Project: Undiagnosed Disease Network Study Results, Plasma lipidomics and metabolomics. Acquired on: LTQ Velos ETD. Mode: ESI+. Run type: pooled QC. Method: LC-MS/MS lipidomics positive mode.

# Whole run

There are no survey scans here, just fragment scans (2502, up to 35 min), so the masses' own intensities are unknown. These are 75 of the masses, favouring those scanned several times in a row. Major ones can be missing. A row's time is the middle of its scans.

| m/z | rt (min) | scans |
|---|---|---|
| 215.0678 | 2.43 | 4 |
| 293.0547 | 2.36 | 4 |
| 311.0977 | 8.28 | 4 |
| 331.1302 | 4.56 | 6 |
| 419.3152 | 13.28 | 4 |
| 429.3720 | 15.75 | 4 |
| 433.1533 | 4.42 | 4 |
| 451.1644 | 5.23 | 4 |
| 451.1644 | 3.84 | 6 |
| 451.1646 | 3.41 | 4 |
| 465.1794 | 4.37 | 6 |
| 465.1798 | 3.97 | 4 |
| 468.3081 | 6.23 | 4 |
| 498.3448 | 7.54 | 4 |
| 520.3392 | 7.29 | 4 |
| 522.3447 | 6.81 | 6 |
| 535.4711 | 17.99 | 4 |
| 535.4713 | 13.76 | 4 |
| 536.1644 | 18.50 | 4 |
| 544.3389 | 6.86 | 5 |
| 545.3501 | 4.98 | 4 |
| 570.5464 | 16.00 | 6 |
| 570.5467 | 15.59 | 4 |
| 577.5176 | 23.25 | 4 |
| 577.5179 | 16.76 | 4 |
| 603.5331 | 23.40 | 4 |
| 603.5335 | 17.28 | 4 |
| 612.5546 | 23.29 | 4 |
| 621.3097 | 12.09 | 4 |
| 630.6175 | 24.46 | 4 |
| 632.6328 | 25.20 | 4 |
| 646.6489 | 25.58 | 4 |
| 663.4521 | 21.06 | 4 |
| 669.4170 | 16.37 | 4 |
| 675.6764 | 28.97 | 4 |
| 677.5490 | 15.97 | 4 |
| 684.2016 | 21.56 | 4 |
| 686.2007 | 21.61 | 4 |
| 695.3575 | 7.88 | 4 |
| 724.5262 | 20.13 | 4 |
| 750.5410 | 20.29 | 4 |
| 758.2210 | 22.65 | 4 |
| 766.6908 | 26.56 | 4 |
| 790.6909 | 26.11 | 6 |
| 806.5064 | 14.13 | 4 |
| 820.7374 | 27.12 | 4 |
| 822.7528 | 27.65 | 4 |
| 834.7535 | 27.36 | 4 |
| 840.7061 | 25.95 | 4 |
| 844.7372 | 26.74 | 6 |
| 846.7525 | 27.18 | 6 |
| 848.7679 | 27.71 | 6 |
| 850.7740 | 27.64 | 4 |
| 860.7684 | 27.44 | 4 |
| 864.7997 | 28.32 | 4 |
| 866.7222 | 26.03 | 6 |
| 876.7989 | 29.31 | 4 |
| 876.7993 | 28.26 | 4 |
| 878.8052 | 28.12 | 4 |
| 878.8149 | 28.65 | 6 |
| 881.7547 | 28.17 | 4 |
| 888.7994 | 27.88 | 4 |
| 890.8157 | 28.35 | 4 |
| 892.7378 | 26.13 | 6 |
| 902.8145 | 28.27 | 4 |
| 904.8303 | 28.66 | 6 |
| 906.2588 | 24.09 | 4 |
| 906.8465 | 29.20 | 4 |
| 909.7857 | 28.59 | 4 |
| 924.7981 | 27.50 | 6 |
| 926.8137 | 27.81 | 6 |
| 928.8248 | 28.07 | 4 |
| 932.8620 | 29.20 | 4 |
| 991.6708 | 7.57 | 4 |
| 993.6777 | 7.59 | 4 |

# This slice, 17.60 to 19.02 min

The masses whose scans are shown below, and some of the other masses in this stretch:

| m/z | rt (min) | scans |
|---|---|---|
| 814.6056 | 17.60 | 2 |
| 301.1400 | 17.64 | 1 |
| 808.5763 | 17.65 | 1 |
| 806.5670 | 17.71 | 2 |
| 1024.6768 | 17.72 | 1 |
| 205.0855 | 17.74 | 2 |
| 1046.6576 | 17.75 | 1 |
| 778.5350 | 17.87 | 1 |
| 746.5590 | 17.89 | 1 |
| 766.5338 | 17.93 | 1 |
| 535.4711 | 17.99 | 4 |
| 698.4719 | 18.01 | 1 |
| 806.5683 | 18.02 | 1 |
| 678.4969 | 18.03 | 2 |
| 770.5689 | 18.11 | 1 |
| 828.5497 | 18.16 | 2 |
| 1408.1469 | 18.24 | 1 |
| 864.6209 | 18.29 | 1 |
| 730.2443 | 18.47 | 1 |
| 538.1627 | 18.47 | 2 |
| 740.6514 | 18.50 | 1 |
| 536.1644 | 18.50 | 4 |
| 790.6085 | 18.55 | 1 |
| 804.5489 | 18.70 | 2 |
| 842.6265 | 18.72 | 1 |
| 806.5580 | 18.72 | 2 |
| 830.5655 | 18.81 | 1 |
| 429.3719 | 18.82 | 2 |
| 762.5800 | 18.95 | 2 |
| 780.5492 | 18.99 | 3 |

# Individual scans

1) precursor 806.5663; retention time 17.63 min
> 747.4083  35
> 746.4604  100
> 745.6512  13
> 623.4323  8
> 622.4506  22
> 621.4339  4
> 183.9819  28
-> Best ion formula, uncertain: C46H81NO8P+. Some main peaks are unassigned, so the spectrum may be mixed.

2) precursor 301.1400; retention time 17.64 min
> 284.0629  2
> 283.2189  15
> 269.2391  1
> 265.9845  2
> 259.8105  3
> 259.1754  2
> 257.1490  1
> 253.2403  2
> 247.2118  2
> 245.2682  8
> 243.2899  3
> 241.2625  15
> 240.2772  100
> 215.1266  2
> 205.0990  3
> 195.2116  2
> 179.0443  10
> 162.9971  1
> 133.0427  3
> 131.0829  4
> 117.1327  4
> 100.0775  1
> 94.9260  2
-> Ion formula C16H22NaO4+; adduct and structure open. This ion alone may not settle the call. Some main peaks are unassigned, so the spectrum may be mixed.

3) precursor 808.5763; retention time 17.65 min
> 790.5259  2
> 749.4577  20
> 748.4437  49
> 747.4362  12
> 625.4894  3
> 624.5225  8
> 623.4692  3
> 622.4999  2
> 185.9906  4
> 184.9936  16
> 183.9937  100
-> Probably PC 38:6, C46H80NO8P, as [M+H]+. What was isolated is the M+2 isotope of that ion.

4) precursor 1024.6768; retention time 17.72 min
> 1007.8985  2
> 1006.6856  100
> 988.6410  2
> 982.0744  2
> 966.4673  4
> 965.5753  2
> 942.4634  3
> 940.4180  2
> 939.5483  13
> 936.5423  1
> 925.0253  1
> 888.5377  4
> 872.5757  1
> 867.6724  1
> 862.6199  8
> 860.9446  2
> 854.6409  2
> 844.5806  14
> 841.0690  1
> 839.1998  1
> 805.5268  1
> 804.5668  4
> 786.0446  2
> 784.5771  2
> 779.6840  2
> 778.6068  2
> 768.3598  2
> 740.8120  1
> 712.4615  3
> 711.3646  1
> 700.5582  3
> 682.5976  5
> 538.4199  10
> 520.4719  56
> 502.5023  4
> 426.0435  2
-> Best ion formula, uncertain: C52H98NO18+. A better scan would help confirm this. Some main peaks are unassigned, so the spectrum may be mixed.

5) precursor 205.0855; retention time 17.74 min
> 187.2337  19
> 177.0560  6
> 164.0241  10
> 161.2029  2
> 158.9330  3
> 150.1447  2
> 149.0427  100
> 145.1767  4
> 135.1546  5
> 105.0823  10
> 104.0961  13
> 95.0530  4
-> Best ion formula, uncertain: C12H13O3+. A better scan would help confirm this. Some main peaks are unassigned, so the spectrum may be mixed.

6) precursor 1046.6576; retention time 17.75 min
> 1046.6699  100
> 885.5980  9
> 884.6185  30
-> Ion C52H97NNaO18+, likely [M+Na]+ of C52H97NO18; structure open.
Possible structures for C52H97NO18 [M+Na]+ (probability): CCCCCCCCCCCCCC=CC(O)C(COC1OC(CO)C(OC2OC(CO)C(OC3OC(CO)C(O)C(O)C3O)C(O)C2O)C(O)C1O)NC(=O)CCCCCCCCCCCCCCC: 11%; iGb3Cer d18:1/16:0, CCCCCCCCCCCCCC=CC(O)C(COC1OC(CO)C(OC2OC(CO)C(O)C(OC3OC(CO)C(O)C(O)C3O)C2O)C(O)C1O)NC(=O)CCCCCCCCCCCCCCC: 7%; none of these: 82%

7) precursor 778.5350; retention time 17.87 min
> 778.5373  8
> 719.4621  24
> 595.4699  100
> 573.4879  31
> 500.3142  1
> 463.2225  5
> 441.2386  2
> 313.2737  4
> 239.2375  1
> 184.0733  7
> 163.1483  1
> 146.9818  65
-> Neutral losses: C3H9N to 719.4621. Fragments: 719.4621 C39H69NaO8P+, 573.4879 C37H65O4+, 146.9818 C2H5NaO4P+. Best ion formula, uncertain: C42H78NNaO8P+.

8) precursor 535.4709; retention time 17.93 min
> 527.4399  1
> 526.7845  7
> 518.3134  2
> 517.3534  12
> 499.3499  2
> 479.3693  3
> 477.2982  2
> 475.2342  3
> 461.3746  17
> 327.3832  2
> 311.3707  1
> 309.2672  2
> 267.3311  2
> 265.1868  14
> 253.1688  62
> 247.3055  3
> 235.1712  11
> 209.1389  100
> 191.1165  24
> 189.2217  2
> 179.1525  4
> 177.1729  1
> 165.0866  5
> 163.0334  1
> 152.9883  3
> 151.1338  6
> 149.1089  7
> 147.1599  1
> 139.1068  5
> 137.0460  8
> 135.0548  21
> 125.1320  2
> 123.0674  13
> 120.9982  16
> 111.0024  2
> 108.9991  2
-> Ion formula C34H63O4+; adduct and structure open. A better scan would help confirm this. Some main peaks are unassigned, so the spectrum may be mixed.

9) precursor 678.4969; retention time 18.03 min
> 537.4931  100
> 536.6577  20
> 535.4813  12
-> Reads as inorganic or metal-containing ion. A better scan would help confirm this.

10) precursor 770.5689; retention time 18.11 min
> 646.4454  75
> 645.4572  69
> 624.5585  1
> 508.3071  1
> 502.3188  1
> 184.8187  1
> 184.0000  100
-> Fragment formulas: 646.4454 C34H65NO8P+, 184.0000 C3H7NO6P+. Ion C43H81NO8P+, likely [M+H]+ of C43H80NO8P; structure open. Likely class: Glycerophospholipids.

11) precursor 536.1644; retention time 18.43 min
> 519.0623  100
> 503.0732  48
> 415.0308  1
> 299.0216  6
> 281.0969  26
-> Reads as siloxane background ion. A better scan would help confirm this.

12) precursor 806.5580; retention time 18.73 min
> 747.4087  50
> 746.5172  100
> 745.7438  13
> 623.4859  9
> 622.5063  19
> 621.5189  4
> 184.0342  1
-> Best ion formula, uncertain: C44H80NNaO8P+. What was isolated is the M+2 isotope of that ion.

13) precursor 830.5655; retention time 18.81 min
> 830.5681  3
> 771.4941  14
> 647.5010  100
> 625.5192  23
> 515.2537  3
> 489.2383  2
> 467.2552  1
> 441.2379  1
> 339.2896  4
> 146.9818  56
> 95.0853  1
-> Neutral losses: C3H9N to 771.4941. Assigned product ions: 771.4941 C43H73NaO8P+, 146.9818 C2H5NaO4P+. Ion C46H82NNaO8P+, likely [M+Na]+ of C46H82NO8P; structure open. Likely class: Glycerophospholipids.

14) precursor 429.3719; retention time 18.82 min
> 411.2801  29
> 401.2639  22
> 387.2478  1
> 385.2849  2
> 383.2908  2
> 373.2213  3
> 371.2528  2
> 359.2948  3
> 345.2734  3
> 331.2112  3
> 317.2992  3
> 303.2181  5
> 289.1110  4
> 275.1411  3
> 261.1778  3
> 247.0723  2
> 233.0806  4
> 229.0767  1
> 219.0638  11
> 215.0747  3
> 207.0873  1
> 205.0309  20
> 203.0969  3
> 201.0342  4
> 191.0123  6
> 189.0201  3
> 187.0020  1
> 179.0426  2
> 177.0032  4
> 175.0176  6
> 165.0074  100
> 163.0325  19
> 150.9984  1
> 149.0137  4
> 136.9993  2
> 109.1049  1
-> Ion formula C29H49O2+; adduct and structure open. A better scan would help confirm this. Some main peaks are unassigned, so the spectrum may be mixed.

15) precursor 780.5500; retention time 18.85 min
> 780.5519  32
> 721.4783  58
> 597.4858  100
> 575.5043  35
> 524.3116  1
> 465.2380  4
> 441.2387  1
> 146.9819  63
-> Neutral losses: C3H9N to 721.4783. Peaks explained: 721.4783 C39H71NaO8P+, 575.5043 C37H67O4+, 146.9819 C2H5NaO4P+. Ion C42H80NNaO8P+, likely [M+Na]+ of C42H80NO8P; structure open. Likely class: Glycerophospholipids.

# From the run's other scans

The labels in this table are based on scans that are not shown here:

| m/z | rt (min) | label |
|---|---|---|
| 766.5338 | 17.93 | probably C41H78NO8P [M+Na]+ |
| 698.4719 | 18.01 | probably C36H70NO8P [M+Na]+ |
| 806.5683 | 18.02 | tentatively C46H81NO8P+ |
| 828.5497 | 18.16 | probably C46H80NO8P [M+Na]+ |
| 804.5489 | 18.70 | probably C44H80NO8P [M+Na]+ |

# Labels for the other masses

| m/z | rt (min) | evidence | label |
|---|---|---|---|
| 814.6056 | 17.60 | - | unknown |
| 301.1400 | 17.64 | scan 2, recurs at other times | probably C16H22NaO4+ (the spectrum may be mixed) (perhaps background, or a peak's tail) |
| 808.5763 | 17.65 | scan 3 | perhaps an isotope peak of C46H81NO8P+ |
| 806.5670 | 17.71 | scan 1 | tentatively C46H81NO8P+ (the spectrum may be mixed) |
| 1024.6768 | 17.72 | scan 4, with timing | probably [M+H]+ of the molecule that gives 1046.6576 (C52H97NO18) |
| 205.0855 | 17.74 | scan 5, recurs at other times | tentatively C12H13O3+ (the spectrum may be mixed) (perhaps background, or a peak's tail) |
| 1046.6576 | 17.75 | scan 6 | probably C52H97NO18 [M+Na]+ |
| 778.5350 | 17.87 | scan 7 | tentatively C42H78NNaO8P+ |
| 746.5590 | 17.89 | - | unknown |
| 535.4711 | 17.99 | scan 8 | probably C34H63O4+ (the spectrum may be mixed) |
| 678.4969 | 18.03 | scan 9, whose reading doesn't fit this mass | unknown |
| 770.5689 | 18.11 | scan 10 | probably C43H80NO8P [M+H]+ |
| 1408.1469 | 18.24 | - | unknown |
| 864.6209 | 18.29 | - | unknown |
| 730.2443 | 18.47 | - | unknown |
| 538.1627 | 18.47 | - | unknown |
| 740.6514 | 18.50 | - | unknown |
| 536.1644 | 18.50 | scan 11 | probably a siloxane background ion |
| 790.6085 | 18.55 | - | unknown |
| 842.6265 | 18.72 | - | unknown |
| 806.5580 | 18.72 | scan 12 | perhaps an isotope peak of C44H80NNaO8P+ |
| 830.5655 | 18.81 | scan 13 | probably C46H82NO8P [M+Na]+ |
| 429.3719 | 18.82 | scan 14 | probably C29H49O2+ (the spectrum may be mixed) |
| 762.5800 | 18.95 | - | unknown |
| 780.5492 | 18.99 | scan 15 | probably C42H80NO8P [M+Na]+ |

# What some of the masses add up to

- At 17.75 min, 2 masses probably come from one molecule, C52H97NO18: 1046.6576 [M+Na]+ and 1024.6768 [M+H]+.